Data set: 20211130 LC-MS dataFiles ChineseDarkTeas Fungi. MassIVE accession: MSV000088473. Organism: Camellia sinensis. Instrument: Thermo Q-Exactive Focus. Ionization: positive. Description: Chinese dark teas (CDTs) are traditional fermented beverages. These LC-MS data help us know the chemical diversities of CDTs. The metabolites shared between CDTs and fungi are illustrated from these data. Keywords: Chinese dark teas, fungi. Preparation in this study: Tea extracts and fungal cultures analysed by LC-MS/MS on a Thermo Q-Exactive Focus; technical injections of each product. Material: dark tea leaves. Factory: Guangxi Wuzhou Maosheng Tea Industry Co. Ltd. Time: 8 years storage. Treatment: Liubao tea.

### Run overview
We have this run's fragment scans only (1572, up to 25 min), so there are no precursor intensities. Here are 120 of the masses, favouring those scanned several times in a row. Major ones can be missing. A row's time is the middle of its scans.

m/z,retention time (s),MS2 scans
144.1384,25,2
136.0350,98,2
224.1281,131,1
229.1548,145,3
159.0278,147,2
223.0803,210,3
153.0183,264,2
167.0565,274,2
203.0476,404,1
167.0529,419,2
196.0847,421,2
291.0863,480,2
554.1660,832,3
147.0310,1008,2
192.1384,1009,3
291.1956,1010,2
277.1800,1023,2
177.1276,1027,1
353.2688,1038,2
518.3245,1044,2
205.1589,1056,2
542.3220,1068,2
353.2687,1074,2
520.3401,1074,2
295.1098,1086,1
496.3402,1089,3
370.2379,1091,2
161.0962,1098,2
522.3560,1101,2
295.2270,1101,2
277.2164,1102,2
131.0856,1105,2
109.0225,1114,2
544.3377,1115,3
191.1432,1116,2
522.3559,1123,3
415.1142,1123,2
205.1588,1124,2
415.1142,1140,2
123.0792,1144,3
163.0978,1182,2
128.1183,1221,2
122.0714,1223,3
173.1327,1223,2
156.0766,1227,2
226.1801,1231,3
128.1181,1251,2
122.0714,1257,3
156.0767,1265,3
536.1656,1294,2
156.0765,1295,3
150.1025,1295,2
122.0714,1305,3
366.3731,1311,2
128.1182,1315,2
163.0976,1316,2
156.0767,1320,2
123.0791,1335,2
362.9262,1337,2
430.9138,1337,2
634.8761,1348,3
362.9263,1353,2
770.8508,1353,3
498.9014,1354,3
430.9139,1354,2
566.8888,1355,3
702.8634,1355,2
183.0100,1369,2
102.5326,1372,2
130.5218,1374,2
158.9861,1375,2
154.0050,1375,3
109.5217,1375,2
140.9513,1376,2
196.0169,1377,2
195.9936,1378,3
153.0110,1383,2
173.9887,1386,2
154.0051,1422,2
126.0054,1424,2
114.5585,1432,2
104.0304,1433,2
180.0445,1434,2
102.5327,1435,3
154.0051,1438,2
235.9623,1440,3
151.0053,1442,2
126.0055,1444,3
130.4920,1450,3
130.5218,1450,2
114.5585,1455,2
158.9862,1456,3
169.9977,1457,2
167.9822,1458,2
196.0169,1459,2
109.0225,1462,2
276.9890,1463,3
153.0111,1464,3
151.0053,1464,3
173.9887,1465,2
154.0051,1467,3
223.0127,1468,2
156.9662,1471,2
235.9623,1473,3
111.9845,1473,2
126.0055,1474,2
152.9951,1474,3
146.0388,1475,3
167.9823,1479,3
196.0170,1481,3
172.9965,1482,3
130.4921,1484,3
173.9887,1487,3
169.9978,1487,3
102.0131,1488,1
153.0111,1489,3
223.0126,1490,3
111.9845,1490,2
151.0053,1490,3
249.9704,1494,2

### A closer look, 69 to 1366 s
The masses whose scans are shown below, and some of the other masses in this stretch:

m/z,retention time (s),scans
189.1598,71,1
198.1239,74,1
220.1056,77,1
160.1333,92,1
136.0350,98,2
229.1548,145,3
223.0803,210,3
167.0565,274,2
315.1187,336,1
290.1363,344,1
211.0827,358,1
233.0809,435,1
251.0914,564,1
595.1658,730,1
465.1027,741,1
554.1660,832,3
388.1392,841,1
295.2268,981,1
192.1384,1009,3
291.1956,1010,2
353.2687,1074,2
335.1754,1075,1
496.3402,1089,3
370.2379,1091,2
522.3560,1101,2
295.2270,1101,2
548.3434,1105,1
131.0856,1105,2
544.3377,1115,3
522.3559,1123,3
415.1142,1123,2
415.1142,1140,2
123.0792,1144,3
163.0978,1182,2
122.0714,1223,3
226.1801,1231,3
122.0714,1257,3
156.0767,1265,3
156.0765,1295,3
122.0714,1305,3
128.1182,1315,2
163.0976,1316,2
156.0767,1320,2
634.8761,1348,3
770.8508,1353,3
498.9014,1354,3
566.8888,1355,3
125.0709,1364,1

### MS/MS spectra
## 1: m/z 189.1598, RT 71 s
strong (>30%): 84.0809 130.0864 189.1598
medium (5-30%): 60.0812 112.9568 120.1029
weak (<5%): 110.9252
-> Composition C9H21N2O2+; not identified further. Confidence 1.00. Likely class: Carboxylic acids and derivatives.
Annotated peaks:
- 189.1598 C9H21N2O2+ precursor
- 130.0864 C6H12NO2+
- 120.1029 C5H14NO2+
- 84.0809 C5H10N+
- 60.0812 C3H10N+

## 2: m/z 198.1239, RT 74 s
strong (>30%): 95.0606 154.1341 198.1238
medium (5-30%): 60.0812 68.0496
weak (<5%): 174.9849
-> [M+H]+ of C9H15N3O2, probably Hercynine, C[N+](C)(C)C(Cc1cnc[nH]1)C(=O)[O-]. Confidence 0.71.
Possible structures for C9H15N3O2 [M+H]+ (probability):
- Hercynine, C[N+](C)(C)C(Cc1cnc[nH]1)C(=O)[O-]: 71%
- something else: 29%
Annotated peaks:
- 198.1238 C9H16N3O2+ precursor
- 154.1341 C8H16N3+
- 95.0606 C5H7N2+
- 68.0496 C4H6N+
- 60.0812 C3H10N+ protonated trimethylamine

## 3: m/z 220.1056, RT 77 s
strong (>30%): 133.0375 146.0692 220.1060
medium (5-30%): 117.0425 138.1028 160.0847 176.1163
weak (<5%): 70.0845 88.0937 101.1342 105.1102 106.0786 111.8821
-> Comes out with scan 2, and the two masses fit one molecule, C9H15N3O2, as [M+H]+ there and [M+Na]+ here. That would make the ion C9H15N3NaO2+.
Possible structures for C9H15N3O2 [M+Na]+ (probability):
- Hercynine, C[N+](C)(C)C(Cc1cnc[nH]1)C(=O)[O-]: 35%
- 2-[ethyl(methyl)amino]-3-(1H-imidazol-5-yl)propanoic acid, CCN(C)C(Cc1cnc[nH]1)C(=O)O: 10%
- something else: 55%
Annotated peaks:
- 220.1060 C9H15N3NaO2+ precursor
- 176.1163 C8H15N3Na+
- 160.0847 C7H11N3Na+
- 146.0692 C6H9N3Na+
- 138.1028 C7H12N3+
- 133.0375 C5H6N2NaO+
- 117.0425 C5H6N2Na+

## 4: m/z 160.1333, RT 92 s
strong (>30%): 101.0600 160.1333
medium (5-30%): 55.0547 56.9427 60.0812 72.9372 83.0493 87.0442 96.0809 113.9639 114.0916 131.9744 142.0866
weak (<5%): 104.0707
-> Composition C8H18NO2+; not identified further. Confidence 1.00.
Annotated peaks:
- 160.1333 C8H18NO2+ precursor
- 114.0916 C6H12NO+
- 104.0707 C4H10NO2+
- 101.0600 C5H9O2+
- 96.0809 C6H10N+
- 87.0442 C4H7O2+
- 83.0493 C5H7O+
- 60.0812 C3H10N+
- 55.0547 C4H7+

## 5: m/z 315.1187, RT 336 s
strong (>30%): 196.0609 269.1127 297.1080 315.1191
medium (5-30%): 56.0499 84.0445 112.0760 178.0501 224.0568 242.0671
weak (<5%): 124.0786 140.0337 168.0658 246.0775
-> Composition C13H19N2O7+; not identified further. Confidence 0.98.
Annotated peaks:
- 315.1191 C13H19N2O7+ precursor
- 297.1080 C13H17N2O6+
- 269.1127 C12H17N2O5+
- 242.0671 C10H12NO6+
- 196.0609 C9H10NO4+
- 178.0501 C9H8NO3+
- 168.0658 C8H10NO3+
- 140.0337 C6H6NO3+
- 112.0760 C6H10NO+
- 84.0445 C4H6NO+
- 56.0499 C3H6N+

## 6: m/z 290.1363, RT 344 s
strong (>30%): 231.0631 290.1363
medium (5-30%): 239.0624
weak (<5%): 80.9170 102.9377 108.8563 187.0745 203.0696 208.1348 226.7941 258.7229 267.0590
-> Composition C14H21NNaO4+; not identified further. This ion alone may not settle the call. Confidence 0.97.
Annotated peaks:
- 290.1363 C14H21NNaO4+ precursor
- 231.0631 C11H12NaO4+

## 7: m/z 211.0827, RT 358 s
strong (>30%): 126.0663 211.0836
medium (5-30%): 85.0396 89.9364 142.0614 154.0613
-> Ion C8H11N4O3+, likely [M+H]+ of C8H10N4O3; structure open. Confidence 0.91.
Possible structures for C8H10N4O3 [M+H]+ (probability):
- 1,3,7-trimethyluric acid, Cn1c(=O)c2c(nc(O)n2C)n(C)c1=O: 40%
- 1,7,9-trimethyl-3H-purine-2,6,8-trione, Cn1c(=O)[nH]c2c(c1=O)n(C)c(=O)n2C: 25%
- 1,3,9-trimethyluric acid, Cn1c(=O)c2[nH]c(=O)n(C)c2n(C)c1=O: 23%
- something else: 12%
Annotated peaks:
- 211.0836 C8H11N4O3+ precursor
- 154.0613 C6H8N3O2+
- 142.0614 C5H8N3O2+
- 126.0663 C5H8N3O+
- 85.0396 C3H5N2O+

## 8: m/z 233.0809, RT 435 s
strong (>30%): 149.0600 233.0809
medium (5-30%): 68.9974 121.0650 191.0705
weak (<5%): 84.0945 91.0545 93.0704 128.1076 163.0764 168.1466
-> Ion C13H13O4+, likely [M+H]+ of C13H12O4; structure open. Confidence 0.93.
Annotated peaks:
- 233.0809 C13H13O4+ precursor
- 191.0705 C11H11O3+
- 149.0600 C9H9O2+
- 121.0650 C8H9O+
- 93.0704 C7H9+
- 68.9974 C3HO2+

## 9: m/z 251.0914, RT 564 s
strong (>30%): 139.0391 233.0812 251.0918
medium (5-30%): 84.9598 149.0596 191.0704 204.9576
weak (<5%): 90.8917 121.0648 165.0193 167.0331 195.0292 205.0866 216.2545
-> Composition C13H15O5+; not identified further. Confidence 1.00.
Annotated peaks:
- 251.0918 C13H15O5+ precursor
- 233.0812 C13H13O4+
- 205.0866 C12H13O3+
- 195.0292 C9H7O5+
- 191.0704 C11H11O3+
- 165.0193 C8H5O4+
- 149.0596 C9H9O2+
- 139.0391 C7H7O3+
- 121.0648 C8H9O+

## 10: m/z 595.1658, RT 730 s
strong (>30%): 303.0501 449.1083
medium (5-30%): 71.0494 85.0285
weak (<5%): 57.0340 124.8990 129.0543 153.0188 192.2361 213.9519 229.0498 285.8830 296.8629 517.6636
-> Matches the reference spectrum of Quercetin-3,7-O-alpha-L-dirhamnopyranoside. Formula C27H30O15, ion [M+H]+, structure CC1OC(Oc2cc(O)c3c(=O)c(OC4OC(C)C(O)C(O)C4O)c(-c4ccc(O)c(O)c4)oc3c2)C(O)C(O)C1O. A positional isomer or stereoisomer could give the same spectrum.
Annotated peaks:
- 449.1083 C21H21O11+
- 303.0501 C15H11O7+
- 129.0543 C6H9O3+
- 85.0285 C4H5O2+
- 71.0494 C4H7O+

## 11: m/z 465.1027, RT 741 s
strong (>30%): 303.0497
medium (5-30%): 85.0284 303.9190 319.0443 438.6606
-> Composition C21H21O12+; not identified further. Confidence 1.00.
Annotated peaks:
- 303.0497 C15H11O7+
- 85.0284 C4H5O2+

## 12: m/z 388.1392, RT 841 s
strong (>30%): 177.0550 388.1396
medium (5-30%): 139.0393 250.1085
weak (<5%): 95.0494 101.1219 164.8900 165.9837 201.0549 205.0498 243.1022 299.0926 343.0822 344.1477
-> Composition C20H22NO7+; not identified further. Confidence 0.99.
Annotated peaks:
- 388.1396 C20H22NO7+ precursor
- 343.0822 C18H15O7+
- 299.0926 C17H15O5+
- 250.1085 C13H16NO4+
- 243.1022 C15H15O3+
- 205.0498 C11H9O4+
- 201.0549 C12H9O3+
- 177.0550 C10H9O3+
- 139.0393 C7H7O3+
- 95.0494 C6H7O+

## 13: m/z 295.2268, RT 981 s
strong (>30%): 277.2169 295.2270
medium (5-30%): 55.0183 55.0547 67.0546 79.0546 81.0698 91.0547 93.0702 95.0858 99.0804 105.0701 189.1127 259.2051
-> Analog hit: FA 18:2;O3 | [M+H-2H2O]+ | delta +2.0157 | +H2. Ion formula C18H31O3+. Treat the relationship as a lead only.
Annotated peaks:
- 295.2270 C18H31O3+ precursor
- 277.2169 C18H29O2+
- 105.0701 C8H9+
- 99.0804 C6H11O+
- 95.0858 C7H11+
- 93.0702 C7H9+
- 91.0547 C7H7+
- 81.0698 C6H9+
- 79.0546 C6H7+
- 67.0546 C5H7+
- 55.0547 C4H7+
- 55.0183 C3H3O+

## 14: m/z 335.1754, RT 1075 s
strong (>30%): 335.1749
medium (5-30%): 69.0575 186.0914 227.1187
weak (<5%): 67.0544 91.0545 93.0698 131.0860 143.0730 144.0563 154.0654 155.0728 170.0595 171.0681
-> Ion C21H23N2O2+, likely [M+H]+ of C21H22N2O2; structure open. Confidence 0.85.
Annotated peaks:
- 335.1749 C21H23N2O2+ precursor
- 227.1187 C14H15N2O+
- 186.0914 C12H12NO+
- 171.0681 C11H9NO+•
- 170.0595 C11H8NO+
- 155.0728 C11H9N+•
- 154.0654 C11H8N+
- 144.0563 C10H8O+•
- 143.0730 C10H9N+•
- 131.0860 C10H11+
- 93.0698 C7H9+
- 91.0545 C7H7+
- 67.0544 C5H7+

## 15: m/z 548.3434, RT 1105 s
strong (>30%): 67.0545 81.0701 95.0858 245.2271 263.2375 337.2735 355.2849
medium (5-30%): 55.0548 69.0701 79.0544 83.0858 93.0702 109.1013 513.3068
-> Ion C27H50NO10+, likely [M+NH4]+ of C27H46O10; structure open. Confidence 0.99.
Possible structures for C27H46O10 [M+NH4]+ (probability):
- CCCCCC=CCC=CCCCCCCCC(=O)OCC(O)COC1OC(C(=O)O)C(O)C(O)C1O: 26%
- something else: 74%
Annotated peaks:
- 513.3068 C27H45O9+
- 355.2849 C21H39O4+
- 337.2735 C21H37O3+
- 263.2375 C18H31O+
- 245.2271 C18H29+
- 109.1013 C8H13+
- 95.0858 C7H11+
- 93.0702 C7H9+
- 83.0858 C6H11+
- 81.0701 C6H9+
- 79.0544 C6H7+
- 69.0701 C5H9+
- 67.0545 C5H7+
- 55.0548 C4H7+

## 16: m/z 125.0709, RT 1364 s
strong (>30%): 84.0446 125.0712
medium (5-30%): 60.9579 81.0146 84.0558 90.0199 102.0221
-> Composition C6H9N2O+; not identified further. Confidence 1.00.
Annotated peaks:
- 125.0712 C6H9N2O+ precursor
- 84.0446 C4H6NO+

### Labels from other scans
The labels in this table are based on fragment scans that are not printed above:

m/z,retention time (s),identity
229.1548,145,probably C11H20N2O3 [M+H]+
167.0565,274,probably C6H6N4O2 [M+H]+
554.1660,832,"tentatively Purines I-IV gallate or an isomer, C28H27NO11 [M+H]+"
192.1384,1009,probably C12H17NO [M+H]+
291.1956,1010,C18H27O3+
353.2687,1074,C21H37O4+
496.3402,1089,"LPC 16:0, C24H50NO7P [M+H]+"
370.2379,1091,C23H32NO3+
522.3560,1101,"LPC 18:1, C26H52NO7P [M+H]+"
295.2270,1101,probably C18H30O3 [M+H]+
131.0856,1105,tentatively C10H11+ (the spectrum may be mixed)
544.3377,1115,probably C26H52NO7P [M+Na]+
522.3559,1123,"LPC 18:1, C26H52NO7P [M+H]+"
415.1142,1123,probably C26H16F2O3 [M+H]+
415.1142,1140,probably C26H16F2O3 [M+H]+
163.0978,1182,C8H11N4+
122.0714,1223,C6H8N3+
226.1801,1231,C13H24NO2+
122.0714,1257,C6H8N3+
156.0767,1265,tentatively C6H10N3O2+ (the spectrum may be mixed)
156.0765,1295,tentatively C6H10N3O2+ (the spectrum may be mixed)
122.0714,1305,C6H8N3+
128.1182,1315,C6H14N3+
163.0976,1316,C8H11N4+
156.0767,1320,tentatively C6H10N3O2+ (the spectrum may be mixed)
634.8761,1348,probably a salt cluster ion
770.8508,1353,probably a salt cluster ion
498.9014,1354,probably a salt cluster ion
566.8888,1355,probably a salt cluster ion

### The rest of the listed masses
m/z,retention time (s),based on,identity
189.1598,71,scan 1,C9H21N2O2+
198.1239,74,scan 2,"likely Hercynine, C9H15N3O2 [M+H]+"
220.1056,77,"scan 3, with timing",probably [M+Na]+ of the molecule that gives 198.1239 (likely Hercynine)
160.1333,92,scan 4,C8H18NO2+
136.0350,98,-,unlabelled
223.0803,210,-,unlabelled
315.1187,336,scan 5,C13H19N2O7+
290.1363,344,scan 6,probably C14H21NNaO4+
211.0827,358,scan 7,probably C8H10N4O3 [M+H]+
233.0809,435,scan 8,probably C13H12O4 [M+H]+
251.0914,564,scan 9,C13H15O5+
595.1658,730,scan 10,"putatively Quercetin-3,7-O-alpha-L-dirhamnopyranoside or an isomer, C27H30O15 [M+H]+"
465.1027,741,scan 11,C21H21O12+
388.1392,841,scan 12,C20H22NO7+
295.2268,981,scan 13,C18H31O3+
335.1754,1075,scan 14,probably C21H22N2O2 [M+H]+
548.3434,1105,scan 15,probably C27H46O10 [M+NH4]+
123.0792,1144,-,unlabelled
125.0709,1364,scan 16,C6H9N2O+

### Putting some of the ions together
- At 74 s, 2 masses probably come from one molecule, likely Hercynine (C9H15N3O2): 198.1239 [M+H]+ and 220.1056 [M+Na]+.